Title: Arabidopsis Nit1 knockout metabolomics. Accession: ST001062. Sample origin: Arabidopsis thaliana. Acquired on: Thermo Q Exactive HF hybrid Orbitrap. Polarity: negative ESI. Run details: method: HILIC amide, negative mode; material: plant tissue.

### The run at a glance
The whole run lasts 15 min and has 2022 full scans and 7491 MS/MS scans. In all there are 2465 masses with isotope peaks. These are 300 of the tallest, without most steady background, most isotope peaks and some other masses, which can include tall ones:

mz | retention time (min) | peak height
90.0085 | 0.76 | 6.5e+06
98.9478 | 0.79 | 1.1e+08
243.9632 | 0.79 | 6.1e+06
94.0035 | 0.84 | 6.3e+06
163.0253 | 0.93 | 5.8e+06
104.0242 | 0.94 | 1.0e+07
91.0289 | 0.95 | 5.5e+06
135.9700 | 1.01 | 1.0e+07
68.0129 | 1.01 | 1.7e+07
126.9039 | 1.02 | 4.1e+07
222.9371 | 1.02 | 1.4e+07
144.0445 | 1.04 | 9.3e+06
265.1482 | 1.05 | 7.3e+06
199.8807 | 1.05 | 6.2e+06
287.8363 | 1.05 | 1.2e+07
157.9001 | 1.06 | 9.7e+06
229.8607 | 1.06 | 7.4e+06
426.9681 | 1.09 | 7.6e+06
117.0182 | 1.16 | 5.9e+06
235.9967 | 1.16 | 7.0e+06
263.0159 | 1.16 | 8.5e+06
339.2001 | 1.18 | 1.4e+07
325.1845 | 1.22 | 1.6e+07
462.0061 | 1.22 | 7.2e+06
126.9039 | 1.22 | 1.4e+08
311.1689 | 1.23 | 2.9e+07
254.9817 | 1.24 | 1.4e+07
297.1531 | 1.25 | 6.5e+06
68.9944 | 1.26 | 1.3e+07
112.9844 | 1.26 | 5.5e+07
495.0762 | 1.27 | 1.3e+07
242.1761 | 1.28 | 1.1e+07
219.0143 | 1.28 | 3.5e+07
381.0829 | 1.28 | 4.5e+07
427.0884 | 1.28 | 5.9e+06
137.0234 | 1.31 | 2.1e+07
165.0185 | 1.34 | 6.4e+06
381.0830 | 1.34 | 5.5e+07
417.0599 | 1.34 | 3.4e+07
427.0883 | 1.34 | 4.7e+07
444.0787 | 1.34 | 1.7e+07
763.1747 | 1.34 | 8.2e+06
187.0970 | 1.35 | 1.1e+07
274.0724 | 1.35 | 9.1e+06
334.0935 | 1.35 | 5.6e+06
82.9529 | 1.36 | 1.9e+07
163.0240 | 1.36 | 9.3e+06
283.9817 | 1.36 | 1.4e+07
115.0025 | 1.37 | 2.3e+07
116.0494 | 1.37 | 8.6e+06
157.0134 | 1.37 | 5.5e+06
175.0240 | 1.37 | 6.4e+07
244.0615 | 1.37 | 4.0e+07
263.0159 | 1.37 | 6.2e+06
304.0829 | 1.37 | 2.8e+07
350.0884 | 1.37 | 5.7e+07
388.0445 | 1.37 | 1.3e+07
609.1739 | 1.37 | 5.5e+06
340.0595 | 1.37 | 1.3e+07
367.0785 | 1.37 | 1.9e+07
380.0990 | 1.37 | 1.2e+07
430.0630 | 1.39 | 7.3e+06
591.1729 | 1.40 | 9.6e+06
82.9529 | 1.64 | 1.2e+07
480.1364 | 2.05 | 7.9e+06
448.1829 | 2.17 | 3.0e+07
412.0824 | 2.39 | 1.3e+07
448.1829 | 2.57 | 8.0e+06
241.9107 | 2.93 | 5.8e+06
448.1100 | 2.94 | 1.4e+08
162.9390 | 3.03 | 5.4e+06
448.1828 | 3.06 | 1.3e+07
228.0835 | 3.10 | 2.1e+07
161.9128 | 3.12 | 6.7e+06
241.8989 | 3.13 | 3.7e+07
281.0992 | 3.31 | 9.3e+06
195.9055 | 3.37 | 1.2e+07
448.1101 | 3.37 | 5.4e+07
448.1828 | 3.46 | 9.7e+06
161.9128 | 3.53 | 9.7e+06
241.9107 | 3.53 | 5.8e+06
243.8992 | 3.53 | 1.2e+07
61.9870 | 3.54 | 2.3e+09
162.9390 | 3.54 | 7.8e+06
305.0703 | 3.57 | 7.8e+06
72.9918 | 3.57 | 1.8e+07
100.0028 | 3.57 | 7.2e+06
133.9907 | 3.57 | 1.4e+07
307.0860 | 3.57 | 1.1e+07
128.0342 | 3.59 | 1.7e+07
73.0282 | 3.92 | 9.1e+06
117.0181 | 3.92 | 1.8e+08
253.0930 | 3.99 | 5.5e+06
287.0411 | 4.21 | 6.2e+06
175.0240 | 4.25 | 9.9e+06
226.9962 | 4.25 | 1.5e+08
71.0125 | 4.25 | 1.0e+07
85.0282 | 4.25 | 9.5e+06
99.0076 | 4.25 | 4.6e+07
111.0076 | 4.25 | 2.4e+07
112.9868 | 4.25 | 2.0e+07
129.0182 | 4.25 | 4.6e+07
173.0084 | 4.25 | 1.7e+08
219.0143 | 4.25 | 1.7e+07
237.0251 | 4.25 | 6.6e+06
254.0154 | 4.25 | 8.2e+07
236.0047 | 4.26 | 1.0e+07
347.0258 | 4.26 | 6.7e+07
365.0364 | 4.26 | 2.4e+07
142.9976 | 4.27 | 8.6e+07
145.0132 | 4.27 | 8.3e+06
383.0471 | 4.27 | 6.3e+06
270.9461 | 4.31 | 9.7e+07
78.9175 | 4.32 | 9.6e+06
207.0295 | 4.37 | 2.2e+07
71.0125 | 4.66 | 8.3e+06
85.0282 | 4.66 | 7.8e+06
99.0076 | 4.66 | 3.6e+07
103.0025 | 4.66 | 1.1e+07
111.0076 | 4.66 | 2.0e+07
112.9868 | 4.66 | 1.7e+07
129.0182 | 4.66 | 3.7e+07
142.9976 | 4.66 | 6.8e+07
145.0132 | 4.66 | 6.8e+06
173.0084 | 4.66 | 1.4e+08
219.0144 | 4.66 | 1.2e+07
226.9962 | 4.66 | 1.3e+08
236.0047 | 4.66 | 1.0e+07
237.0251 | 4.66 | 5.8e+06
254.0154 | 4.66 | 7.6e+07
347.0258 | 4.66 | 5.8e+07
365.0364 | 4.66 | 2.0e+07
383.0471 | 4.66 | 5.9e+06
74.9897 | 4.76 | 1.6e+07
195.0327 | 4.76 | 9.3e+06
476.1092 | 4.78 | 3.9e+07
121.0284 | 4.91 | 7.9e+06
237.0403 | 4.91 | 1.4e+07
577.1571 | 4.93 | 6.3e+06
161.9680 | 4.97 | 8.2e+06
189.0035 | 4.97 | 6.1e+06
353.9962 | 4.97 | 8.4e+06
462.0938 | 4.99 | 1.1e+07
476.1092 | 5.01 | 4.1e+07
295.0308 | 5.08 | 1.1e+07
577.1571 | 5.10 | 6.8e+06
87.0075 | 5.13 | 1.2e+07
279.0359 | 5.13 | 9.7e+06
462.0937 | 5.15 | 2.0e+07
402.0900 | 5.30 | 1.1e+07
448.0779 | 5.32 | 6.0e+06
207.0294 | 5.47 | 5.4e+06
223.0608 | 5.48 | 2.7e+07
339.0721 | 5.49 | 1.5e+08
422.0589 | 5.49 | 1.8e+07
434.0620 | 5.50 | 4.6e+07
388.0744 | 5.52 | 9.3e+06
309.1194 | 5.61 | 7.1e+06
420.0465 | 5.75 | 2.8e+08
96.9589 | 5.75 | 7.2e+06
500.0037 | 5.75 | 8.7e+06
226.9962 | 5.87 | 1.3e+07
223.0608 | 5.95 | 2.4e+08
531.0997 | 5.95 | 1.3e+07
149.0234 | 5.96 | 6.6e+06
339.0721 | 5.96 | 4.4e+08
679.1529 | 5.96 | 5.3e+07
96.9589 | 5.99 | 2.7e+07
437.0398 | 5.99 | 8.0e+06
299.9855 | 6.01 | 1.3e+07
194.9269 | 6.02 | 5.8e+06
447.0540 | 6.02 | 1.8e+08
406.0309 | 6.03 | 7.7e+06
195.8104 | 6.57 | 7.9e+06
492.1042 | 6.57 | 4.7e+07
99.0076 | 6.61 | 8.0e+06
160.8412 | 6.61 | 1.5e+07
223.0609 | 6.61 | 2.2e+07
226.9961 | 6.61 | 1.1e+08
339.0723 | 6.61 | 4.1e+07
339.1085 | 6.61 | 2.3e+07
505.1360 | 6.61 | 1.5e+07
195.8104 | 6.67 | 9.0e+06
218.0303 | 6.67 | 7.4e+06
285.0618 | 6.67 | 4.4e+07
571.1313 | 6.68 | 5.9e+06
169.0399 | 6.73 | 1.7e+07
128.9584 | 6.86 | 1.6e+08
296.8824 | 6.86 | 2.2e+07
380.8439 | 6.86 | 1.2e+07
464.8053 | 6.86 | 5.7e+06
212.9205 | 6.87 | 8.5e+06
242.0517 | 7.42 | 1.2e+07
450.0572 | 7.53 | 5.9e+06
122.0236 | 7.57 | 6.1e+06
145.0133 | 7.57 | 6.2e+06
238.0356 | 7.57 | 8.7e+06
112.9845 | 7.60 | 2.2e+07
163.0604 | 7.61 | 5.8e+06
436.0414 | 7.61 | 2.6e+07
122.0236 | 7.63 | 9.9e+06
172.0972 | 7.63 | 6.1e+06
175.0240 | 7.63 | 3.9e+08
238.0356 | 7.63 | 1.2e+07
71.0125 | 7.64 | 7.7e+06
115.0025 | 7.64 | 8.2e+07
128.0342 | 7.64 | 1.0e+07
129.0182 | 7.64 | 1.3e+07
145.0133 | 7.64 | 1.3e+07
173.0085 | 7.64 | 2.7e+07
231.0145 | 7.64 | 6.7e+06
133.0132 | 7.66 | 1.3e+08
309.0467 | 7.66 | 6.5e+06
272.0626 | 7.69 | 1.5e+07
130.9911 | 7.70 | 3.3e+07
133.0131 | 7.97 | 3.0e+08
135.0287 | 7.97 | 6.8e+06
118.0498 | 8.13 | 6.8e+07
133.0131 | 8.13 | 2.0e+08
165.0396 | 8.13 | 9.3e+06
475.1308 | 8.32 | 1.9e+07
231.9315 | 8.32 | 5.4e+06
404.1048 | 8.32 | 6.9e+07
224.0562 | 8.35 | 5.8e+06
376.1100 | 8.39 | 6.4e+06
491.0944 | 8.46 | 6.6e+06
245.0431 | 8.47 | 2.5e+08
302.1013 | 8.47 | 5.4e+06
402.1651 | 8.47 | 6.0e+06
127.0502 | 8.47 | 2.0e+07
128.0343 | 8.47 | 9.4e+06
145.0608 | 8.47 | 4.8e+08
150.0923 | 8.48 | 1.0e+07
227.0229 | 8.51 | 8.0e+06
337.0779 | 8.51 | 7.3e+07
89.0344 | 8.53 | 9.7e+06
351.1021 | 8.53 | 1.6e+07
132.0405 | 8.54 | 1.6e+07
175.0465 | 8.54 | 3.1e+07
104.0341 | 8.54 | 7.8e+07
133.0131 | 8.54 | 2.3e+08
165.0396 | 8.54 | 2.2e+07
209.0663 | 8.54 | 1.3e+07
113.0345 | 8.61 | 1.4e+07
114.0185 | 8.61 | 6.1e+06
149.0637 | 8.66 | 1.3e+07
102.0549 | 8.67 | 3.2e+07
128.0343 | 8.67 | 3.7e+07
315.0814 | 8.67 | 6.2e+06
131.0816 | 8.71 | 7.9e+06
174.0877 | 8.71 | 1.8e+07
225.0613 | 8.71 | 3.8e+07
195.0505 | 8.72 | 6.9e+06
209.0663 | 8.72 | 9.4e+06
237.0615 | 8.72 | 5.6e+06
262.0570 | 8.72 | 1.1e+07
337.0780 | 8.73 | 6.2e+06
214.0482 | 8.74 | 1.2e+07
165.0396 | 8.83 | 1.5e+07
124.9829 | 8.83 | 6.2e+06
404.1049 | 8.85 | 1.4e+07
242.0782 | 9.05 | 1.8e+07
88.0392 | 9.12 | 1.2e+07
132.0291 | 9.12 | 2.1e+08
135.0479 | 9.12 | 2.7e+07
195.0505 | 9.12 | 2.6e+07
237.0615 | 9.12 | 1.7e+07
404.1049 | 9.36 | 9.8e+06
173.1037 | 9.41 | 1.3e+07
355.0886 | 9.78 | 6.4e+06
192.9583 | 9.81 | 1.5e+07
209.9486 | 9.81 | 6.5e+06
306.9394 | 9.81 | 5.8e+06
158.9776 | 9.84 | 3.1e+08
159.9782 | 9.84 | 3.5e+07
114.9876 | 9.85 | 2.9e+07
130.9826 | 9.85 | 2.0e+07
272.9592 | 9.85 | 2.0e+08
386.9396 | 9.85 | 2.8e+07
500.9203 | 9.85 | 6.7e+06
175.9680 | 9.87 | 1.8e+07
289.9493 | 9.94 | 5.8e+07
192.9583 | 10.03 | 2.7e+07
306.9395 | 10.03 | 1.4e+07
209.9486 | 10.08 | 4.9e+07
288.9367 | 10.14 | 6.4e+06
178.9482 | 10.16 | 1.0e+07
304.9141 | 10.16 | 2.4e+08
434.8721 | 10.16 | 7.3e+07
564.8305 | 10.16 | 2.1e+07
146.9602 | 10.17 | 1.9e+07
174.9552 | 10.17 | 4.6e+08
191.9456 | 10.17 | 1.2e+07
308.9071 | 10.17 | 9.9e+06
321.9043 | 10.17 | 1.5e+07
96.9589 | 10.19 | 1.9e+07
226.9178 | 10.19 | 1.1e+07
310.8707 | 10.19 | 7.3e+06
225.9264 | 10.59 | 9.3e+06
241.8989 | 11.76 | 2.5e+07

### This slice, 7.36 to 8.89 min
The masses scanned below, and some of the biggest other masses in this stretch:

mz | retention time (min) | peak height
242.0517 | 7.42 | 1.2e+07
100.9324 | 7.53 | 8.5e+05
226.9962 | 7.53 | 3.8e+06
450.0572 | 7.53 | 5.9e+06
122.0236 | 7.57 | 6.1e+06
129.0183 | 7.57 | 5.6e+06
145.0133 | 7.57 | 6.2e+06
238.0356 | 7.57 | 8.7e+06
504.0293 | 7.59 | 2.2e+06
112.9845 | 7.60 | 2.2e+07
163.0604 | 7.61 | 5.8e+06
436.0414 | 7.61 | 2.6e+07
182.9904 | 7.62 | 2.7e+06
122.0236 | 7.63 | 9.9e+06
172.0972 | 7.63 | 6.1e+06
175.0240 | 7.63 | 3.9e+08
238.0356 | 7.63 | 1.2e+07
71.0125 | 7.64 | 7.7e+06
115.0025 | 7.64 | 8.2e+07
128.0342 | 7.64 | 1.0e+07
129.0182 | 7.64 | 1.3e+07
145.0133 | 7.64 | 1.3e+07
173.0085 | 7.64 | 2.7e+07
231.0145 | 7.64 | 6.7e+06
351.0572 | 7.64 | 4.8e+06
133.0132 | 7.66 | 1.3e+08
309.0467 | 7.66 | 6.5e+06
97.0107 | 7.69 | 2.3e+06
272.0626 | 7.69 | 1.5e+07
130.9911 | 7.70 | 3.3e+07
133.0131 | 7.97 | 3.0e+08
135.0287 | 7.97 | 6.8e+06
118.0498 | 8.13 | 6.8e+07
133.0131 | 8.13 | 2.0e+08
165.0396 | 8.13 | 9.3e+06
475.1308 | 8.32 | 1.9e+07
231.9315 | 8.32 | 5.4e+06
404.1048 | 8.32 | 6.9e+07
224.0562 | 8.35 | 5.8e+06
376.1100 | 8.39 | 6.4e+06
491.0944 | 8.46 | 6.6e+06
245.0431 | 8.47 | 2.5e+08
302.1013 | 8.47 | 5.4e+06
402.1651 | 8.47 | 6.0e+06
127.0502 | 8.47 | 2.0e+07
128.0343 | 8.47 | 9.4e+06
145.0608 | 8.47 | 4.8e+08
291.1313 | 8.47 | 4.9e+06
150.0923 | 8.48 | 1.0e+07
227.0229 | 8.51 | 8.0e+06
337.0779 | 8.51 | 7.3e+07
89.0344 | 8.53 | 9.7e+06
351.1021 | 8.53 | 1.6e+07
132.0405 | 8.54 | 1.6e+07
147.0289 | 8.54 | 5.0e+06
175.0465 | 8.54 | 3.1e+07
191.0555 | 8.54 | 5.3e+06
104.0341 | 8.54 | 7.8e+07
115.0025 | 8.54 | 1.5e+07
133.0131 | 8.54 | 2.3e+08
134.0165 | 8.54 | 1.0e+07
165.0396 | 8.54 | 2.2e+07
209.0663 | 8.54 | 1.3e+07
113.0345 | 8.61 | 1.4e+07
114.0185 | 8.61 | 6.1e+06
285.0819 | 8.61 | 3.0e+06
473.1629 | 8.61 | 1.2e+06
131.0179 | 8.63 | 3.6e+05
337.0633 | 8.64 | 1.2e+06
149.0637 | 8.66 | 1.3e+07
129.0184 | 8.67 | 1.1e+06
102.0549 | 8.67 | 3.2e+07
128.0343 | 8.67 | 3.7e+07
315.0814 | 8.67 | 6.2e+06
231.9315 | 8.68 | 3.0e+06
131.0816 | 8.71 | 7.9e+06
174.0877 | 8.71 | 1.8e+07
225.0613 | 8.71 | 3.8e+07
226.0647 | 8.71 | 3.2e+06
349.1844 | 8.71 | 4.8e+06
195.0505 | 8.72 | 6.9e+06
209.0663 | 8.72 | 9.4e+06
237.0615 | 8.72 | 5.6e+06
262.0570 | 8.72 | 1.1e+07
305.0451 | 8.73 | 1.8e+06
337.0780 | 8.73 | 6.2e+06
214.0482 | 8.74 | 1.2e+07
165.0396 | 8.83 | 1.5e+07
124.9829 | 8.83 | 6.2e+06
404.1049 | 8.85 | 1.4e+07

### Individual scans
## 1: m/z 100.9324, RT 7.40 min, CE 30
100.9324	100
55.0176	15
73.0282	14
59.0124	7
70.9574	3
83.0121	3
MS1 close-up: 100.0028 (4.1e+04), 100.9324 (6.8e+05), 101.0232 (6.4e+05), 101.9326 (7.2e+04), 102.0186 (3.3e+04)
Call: Formula: undetermined. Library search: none.

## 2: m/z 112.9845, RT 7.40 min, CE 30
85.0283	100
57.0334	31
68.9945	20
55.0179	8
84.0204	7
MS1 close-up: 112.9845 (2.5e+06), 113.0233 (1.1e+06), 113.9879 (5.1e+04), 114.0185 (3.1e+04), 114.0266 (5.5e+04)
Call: Ion formula C2F3O2-; adduct and structure open. Some main peaks are unassigned, so the spectrum may be mixed.

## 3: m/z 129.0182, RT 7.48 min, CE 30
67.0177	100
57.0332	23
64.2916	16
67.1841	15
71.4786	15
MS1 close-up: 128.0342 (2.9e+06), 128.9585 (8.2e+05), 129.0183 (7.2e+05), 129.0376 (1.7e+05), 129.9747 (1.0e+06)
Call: Ion formula C5H5O4-; adduct and structure open. This scan alone may not settle the call. Estimated probability 0.93. The spectrum may be mixed.
Peak assignments: 67.0177 C4H3O-; 57.0332 C3H5O-

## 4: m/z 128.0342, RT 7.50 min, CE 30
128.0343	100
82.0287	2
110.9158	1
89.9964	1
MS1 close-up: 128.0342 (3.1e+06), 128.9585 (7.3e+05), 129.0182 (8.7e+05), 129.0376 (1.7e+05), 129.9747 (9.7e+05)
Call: Best ion formula, uncertain: C5H6NO3-.

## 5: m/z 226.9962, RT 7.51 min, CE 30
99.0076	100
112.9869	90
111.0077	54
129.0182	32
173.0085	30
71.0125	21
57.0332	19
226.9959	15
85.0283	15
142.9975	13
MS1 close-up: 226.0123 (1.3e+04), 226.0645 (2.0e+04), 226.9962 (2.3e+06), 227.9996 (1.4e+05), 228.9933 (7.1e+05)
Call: Ion C6H8ClO7-, likely [M-H]- of C6H9ClO7; structure open. Estimated probability 0.81.
Structure candidates, most likely first: O=C1OC(C(O)CO)C2(O)OC12O as [M+Cl]- 0.08; 5-[(1S)-1,2-dihydroxyethyl]-4-hydroperoxyoxolane-2,3-dione, O=C1OC(C(O)CO)C(OO)C1=O as [M+Cl]- 0.07; 5-[(1S)-1,2-dihydroxyethyl]-3,3-dihydroxyoxolane-2,4-dione, O=C1OC(C(O)CO)C(=O)C1(O)O as [M+Cl]- 0.06; O=C(O)C(O)C(O)C(Cl)C(O)C(=O)O as [M-H]- (in silico) 0.04; something else 0.75
Peak assignments: 226.9959 C6H8ClO7- precursor; 173.0085 C6H5O6-; 142.9975 C5H3O5-; 129.0182 C5H5O4-; 112.9869 C4HO4-; 111.0077 C5H3O3-; 99.0076 C4H3O3-; 85.0283 C4H5O2-; 71.0125 C3H3O2-; 57.0332 C3H5O-

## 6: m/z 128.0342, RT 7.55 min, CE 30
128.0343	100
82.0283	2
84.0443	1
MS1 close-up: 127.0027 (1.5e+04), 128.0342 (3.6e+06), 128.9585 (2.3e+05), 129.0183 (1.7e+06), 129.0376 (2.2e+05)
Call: Ion formula C5H6NO3-; adduct and structure open. Estimated probability 1.00. Class: Carboxylic acids and derivatives.
Peak assignments: 128.0343 C5H6NO3- precursor; 84.0443 C4H6NO-; 82.0283 C4H4NO-

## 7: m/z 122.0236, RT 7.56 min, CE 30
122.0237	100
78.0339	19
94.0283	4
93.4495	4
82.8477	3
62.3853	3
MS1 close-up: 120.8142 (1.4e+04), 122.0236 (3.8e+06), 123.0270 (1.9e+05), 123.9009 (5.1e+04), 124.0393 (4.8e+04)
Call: Ion C6H4NO2-, likely [M-H]- of C6H5NO2; structure open. Estimated probability 0.99.
Peak assignments: 122.0237 C6H4NO2- precursor; 94.0283 C5H4NO-; 78.0339 C5H4N-

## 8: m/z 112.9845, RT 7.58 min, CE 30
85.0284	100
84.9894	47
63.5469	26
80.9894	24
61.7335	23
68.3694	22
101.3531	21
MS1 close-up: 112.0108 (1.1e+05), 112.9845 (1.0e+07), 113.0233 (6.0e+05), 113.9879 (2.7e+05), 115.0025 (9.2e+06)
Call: Ion formula C2F3O2-; adduct and structure open. This scan alone may not settle the call. Some main peaks are unassigned, so the spectrum may be mixed.

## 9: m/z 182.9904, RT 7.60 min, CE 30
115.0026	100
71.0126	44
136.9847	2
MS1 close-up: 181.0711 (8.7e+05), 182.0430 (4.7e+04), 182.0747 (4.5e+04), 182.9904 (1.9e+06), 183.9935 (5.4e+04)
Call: Best ion formula, uncertain: C5H4NaO6-. This ion alone may not settle the call. Estimated probability 0.62.
Peak assignments: 115.0026 C4H3O4-; 71.0126 C3H3O2-

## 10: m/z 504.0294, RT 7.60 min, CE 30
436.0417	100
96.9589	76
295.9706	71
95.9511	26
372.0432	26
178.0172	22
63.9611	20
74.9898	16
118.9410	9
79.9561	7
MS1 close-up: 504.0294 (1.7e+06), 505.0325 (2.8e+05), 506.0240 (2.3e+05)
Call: Best ion formula, uncertain: C13H23NNaO12S3-. This ion alone may not settle the call. Estimated probability 0.81.
Peak assignments: 178.0172 C5H8NO4S-; 96.9589 HO4S-; 74.9898 C2H3OS-

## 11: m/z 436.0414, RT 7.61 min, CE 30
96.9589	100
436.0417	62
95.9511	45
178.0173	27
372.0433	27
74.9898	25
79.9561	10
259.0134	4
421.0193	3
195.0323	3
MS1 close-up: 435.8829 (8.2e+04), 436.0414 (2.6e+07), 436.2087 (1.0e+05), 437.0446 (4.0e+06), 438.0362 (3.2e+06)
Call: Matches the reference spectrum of Glucoraphanin. Formula C12H23NO10S3, ion [M-H]-, structure CS(=O)CCCCC(=NOS(=O)(=O)O)SC1OC(CO)C(O)C(O)C1O. Class: Organic oxygen compounds > Organooxygen compounds.
Peak assignments: 436.0417 C12H22NO10S3- precursor; 195.0323 C6H11O5S-; 178.0173 C5H8NO4S-; 96.9589 HO4S- hydrogen sulfate; 74.9898 C2H3OS-

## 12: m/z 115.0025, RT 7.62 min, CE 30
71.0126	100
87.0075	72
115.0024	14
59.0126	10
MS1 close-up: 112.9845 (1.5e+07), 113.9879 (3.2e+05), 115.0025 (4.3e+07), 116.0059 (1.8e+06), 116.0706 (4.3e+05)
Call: Best ion formula, uncertain: C4H3O4-. May be an in-source fragment. Estimated probability 0.76.
Peak assignments: 115.0024 C4H3O4- precursor; 87.0075 C3H3O3-; 71.0126 C3H3O2-; 59.0126 C2H3O2-

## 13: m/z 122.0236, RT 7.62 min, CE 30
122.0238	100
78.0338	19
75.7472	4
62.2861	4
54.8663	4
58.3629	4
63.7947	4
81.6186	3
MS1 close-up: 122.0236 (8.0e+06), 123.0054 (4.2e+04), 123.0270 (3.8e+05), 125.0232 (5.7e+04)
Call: Ion formula C6H4NO2-; adduct and structure open. This scan alone may not settle the call.

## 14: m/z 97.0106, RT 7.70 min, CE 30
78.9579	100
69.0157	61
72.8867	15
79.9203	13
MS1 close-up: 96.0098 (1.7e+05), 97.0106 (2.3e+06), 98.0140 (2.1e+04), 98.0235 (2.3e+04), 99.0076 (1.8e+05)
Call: Reads as inorganic or metal-containing ion. Estimated probability 0.65.

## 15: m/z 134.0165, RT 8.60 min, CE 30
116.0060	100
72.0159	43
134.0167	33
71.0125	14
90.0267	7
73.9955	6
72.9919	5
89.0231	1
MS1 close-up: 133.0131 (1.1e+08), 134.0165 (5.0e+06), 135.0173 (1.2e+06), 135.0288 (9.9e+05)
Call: Best ion formula, uncertain: C4H5O5-. What was isolated is the M+1 isotope of that ion.

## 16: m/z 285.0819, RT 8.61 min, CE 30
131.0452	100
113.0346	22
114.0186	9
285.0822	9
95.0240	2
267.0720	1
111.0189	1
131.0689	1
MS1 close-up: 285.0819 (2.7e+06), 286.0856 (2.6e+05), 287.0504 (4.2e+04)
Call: Ion C10H13N4O6-, likely [M-H]- of C10H14N4O6; structure open. Estimated probability 0.74.
Peak assignments: 285.0822 C10H13N4O6- precursor; 131.0452 C4H7N2O3-; 114.0186 C4H4NO3-; 113.0346 C4H5N2O2-

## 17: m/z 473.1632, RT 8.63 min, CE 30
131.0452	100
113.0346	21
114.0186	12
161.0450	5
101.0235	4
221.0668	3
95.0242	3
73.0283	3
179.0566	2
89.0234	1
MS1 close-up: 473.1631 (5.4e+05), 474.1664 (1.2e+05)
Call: Formula: undetermined. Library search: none.

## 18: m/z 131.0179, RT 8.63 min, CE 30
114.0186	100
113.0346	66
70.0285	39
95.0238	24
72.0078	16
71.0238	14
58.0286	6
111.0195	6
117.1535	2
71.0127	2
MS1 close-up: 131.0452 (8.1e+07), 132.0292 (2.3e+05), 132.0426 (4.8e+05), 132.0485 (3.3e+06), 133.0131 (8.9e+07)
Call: Formula: undetermined. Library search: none. The spectrum may be mixed.

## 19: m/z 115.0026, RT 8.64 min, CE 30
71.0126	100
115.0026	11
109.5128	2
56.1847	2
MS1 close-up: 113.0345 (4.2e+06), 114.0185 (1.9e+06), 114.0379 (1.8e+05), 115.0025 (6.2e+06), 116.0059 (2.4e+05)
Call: Ion C4H3O4-, likely [M-H]- of C4H4O4; structure open. This scan alone may not settle the call. Estimated probability 0.84.
Structure candidates for C4H4O4 [M-H]-, most likely first: Fumaric acid, O=C(O)C=CC(=O)O 0.10; something else 0.90
Peak assignments: 115.0026 C4H3O4- precursor; 71.0126 C3H3O2-

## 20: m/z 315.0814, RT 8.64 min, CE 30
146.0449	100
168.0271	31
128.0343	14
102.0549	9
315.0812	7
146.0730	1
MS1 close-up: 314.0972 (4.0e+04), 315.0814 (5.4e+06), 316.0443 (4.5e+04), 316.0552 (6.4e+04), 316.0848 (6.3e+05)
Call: Ranked ion formulas (unconfirmed): C16H12FN2O4- 0.60; C12H15N2O8- 0.13. If right, neutral C16H13FN2O4, [M-H]-. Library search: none.

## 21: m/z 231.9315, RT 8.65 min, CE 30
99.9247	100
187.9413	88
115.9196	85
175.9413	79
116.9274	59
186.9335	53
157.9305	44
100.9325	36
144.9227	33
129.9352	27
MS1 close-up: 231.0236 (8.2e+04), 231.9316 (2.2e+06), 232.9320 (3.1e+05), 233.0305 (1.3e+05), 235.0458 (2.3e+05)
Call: Reads as inorganic or metal-containing ion. Estimated probability 0.80.

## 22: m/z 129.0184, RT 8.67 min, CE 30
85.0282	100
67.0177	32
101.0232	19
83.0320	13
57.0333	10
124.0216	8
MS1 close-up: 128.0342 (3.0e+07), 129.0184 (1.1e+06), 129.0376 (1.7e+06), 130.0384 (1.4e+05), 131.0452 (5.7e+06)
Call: Best ion formula, uncertain: C5H5O4-. Estimated probability 0.80. The spectrum may be mixed.
Peak assignments: 101.0232 C4H5O3-; 85.0282 C4H5O2-; 67.0177 C4H3O-; 57.0333 C3H5O-

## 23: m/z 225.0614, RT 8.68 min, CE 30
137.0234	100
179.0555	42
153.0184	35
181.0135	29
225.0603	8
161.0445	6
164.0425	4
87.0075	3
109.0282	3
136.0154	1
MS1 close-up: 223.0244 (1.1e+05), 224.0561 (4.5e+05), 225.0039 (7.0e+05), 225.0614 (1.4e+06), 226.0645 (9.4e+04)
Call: Ion formula C7H13O8-; adduct and structure open.

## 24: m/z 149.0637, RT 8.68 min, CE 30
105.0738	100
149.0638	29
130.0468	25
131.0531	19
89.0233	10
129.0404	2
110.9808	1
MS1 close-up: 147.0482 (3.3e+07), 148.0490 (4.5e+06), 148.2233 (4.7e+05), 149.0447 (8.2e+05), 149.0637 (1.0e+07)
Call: Precursor loses CO2 to 105.0738. Ranked ion formulas (unconfirmed): C6H13O2S- 0.81. Assuming C6H13O2S-: fragments: 131.0531 C6H11OS-, 105.0738 C5H13S-. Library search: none.

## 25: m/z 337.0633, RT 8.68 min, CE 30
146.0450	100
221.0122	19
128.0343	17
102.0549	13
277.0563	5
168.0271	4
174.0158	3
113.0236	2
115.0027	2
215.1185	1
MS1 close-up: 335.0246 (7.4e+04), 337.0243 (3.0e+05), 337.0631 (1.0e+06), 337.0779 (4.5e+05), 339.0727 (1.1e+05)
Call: Formula: undetermined. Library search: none.

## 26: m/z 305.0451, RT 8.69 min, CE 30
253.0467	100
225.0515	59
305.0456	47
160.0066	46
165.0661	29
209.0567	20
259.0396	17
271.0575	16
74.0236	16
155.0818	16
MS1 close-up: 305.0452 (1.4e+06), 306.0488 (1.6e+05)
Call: Best ion formula, uncertain: C10H13N2O7S-.

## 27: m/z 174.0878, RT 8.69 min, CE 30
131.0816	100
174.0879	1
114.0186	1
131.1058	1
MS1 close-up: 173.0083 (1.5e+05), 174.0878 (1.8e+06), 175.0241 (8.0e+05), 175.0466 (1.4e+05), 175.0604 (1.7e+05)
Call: [M-H]- of C6H13N3O3, probably Citrulline, NC(=O)NCCCC(N)C(=O)O. Estimated probability 0.78. Class: Carboxylic acids and derivatives.
Structure candidates for C6H13N3O3 [M-H]-, most likely first: Citrulline, NC(=O)NCCCC(N)C(=O)O 0.78; something else 0.22
Peak assignments: 174.0879 C6H12N3O3- precursor; 131.0816 C5H11N2O2-

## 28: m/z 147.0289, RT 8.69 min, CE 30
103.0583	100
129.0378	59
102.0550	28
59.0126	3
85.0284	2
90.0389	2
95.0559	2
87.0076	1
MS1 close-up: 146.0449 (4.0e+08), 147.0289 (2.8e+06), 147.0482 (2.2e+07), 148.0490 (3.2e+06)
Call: Ion formula C5H7O5-; adduct and structure open. Some main peaks are unassigned, so the spectrum may be mixed. The spectrum may be mixed.

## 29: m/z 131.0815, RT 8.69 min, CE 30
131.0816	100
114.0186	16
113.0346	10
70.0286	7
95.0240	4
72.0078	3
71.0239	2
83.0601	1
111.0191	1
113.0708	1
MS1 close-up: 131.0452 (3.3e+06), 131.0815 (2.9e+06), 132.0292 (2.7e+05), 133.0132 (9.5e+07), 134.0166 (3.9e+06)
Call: Appears at about the same time as scan 27, which has this ion among its fragments, so it may be a piece broken off in the ion source. Without that clue: Ion formula C5H11N2O2-; adduct and structure open. The spectrum may be mixed.

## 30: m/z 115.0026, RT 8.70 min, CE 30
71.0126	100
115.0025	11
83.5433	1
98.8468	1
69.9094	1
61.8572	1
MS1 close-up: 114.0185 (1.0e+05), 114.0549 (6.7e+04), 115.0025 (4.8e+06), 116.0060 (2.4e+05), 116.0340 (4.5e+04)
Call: Ion C4H3O4-, likely [M-H]- of C4H4O4; structure open. This scan alone may not settle the call. Estimated probability 0.82.
Structure candidates for C4H4O4 [M-H]-, most likely first: Fumaric acid, O=C(O)C=CC(=O)O 0.33; 2-oxooxetane-3-carboxylic acid, O=C(O)C1COC1=O 0.04; 3-hydroxy-4-oxobut-2-enoic acid, O=CC(O)=CC(=O)O 0.03; something else 0.60
Peak assignments: 115.0025 C4H3O4- precursor; 71.0126 C3H3O2-

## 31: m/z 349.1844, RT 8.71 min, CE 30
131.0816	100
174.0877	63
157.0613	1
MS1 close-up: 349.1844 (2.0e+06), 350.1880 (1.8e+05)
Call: Ion formula C12H25N6O6-; adduct and structure open. Estimated probability 0.98. Class: Carboxylic acids and derivatives.
Peak assignments: 174.0877 C6H12N3O3-; 131.0816 C5H11N2O2-

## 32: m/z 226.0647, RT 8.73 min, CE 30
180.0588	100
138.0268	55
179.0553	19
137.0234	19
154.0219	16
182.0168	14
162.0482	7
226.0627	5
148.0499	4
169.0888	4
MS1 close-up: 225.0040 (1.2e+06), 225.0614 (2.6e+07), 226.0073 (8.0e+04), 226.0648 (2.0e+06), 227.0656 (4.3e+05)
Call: Ion formula C7H13O8-; adduct and structure open. What was isolated is the M+1 isotope of that ion.

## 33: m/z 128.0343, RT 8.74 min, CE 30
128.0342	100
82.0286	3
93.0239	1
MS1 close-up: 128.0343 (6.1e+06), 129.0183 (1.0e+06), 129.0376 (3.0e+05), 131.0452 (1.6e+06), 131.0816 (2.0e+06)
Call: Ion formula C5H6NO3-; adduct and structure open. Estimated probability 0.96. Class: Carboxylic acids and derivatives. This scan alone may not settle the call.
Peak assignments: 128.0342 C5H6NO3- precursor; 82.0286 C4H4NO-

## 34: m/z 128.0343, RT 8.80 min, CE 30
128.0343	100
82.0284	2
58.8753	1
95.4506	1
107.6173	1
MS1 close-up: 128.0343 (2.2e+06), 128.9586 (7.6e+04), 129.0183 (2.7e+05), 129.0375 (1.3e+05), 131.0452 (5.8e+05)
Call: Ion formula C5H6NO3-; adduct and structure open. This scan alone may not settle the call.

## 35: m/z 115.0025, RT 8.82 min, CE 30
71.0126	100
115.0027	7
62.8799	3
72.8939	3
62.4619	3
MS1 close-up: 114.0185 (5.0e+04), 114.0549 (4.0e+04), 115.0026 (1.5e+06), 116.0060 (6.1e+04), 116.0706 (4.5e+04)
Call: Ion C4H3O4-, likely [M-H]- of C4H4O4; structure open. This scan alone may not settle the call. Estimated probability 0.75.
Structure candidates for C4H4O4 [M-H]-, most likely first: Fumaric acid, O=C(O)C=CC(=O)O 0.29; 3-hydroxy-4-oxobut-2-enoic acid, O=CC(O)=CC(=O)O 0.03; something else 0.68
Peak assignments: 115.0027 C4H3O4- precursor; 71.0126 C3H3O2-

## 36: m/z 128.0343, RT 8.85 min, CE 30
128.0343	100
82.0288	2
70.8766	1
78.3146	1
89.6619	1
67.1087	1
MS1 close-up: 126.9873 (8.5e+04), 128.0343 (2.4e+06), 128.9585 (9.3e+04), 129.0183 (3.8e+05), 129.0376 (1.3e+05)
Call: Ion formula C5H6NO3-; adduct and structure open. This scan alone may not settle the call.

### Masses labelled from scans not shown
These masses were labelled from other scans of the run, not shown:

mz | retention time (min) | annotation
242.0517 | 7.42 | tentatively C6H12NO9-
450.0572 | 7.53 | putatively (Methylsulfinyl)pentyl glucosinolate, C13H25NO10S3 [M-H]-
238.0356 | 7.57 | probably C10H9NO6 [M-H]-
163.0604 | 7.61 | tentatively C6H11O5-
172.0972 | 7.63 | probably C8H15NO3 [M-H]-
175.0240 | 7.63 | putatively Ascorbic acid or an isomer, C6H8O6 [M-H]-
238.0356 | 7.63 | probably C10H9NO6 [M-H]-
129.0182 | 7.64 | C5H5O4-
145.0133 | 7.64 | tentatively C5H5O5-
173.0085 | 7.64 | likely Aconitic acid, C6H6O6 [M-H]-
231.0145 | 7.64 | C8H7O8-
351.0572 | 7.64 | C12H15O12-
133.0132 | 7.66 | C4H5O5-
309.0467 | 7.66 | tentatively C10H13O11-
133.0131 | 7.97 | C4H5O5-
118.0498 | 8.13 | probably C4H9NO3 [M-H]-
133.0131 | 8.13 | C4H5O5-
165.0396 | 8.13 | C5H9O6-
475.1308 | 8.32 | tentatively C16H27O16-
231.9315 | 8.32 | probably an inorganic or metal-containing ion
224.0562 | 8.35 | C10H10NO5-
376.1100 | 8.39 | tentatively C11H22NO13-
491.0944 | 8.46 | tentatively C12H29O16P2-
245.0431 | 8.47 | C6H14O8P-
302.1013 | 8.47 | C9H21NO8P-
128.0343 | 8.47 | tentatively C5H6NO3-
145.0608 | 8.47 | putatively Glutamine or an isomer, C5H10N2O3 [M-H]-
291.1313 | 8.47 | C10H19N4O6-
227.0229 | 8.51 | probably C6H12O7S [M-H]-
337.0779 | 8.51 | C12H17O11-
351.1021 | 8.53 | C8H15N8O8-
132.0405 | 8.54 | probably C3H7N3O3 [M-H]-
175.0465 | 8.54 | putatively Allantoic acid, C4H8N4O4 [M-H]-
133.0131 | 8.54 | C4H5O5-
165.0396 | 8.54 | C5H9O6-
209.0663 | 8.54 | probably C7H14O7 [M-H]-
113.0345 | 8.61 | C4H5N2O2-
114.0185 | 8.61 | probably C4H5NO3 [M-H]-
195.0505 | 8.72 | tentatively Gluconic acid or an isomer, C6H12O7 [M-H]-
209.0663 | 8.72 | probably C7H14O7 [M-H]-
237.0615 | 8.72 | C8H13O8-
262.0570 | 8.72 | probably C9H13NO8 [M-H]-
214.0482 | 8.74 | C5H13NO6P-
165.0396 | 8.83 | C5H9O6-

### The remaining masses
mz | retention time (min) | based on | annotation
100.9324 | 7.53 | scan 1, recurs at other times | unassigned (perhaps background, or a peak's tail)
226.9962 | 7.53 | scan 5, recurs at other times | probably C6H9ClO7 [M-H]- (perhaps background, or a peak's tail)
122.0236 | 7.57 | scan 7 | probably C6H5NO2 [M-H]-
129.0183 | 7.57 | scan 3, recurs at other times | probably C5H5O4- (the spectrum may be mixed) (perhaps background, or a peak's tail)
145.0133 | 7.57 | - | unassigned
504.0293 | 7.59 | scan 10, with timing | probably [M-H+HCOONa]- of the molecule that gives 436.0414 (putatively Glucoraphanin)
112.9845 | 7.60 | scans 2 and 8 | probably C2F3O2- (the spectrum may be mixed)
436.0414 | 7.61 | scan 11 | putatively Glucoraphanin, C12H23NO10S3 [M-H]-
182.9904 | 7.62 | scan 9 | tentatively C5H4NaO6-
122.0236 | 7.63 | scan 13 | probably C6H4NO2-
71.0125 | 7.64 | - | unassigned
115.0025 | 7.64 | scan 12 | tentatively C4H3O4-
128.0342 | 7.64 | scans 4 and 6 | tentatively C5H6NO3-
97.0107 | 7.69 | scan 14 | probably an inorganic or metal-containing ion
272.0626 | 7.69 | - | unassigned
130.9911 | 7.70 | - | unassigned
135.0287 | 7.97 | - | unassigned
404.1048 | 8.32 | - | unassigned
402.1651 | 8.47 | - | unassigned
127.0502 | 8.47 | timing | probably [M-H-H2O]- of the molecule that gives 145.0608 (putatively Glutamine or an isomer)
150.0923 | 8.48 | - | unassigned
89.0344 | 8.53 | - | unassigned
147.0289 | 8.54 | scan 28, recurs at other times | probably C5H7O5- (the spectrum may be mixed) (perhaps background, or a peak's tail)
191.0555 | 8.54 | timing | probably [M-H-H2O]- of the molecule that gives 209.0663 (C7H14O7)
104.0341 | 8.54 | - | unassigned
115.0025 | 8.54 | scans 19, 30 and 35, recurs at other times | probably C4H4O4 [M-H]- (perhaps background, or a peak's tail)
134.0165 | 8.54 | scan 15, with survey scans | probably an isotope peak of 133.0131
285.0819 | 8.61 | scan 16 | probably C10H14N4O6 [M-H]-
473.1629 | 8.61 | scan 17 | unassigned
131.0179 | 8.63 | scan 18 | unassigned
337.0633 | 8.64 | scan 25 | unassigned
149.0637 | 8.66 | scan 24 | unassigned
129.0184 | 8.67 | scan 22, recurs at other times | tentatively C5H5O4- (the spectrum may be mixed) (perhaps background, or a peak's tail)
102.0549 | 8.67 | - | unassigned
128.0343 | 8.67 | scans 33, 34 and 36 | probably C5H6NO3-
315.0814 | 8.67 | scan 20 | unassigned
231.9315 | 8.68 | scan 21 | probably an inorganic or metal-containing ion
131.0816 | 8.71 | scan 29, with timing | C5H11N2O2-, probably an in-source fragment of the molecule that gives 174.0877 (likely Citrulline)
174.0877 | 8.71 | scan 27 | likely Citrulline, C6H13N3O3 [M-H]-
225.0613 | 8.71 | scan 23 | probably C7H13O8-
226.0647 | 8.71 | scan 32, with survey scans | probably an isotope peak of 225.0613
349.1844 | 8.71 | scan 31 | C12H25N6O6-
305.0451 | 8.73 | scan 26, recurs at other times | tentatively C10H13N2O7S- (perhaps background, or a peak's tail)
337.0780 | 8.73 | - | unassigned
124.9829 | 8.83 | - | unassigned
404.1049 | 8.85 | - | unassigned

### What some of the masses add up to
- At 7.61 min, 2 masses probably come from one molecule, putatively Glucoraphanin (C12H23NO10S3): 436.0414 [M-H]- and 504.0293 [M-H+HCOONa]-.
- At 8.47 min, 2 masses probably come from one molecule, putatively Glutamine or an isomer (C5H10N2O3): 145.0608 [M-H]- and 127.0502 [M-H-H2O]-.
- At 8.54 min, 2 masses probably come from one molecule, C7H14O7: 209.0663 [M-H]- and 191.0555 [M-H-H2O]-.
- At 8.71 min, 2 masses probably come from one molecule, likely Citrulline (C6H13N3O3): 174.0877 [M-H]- and 131.0816 fragment.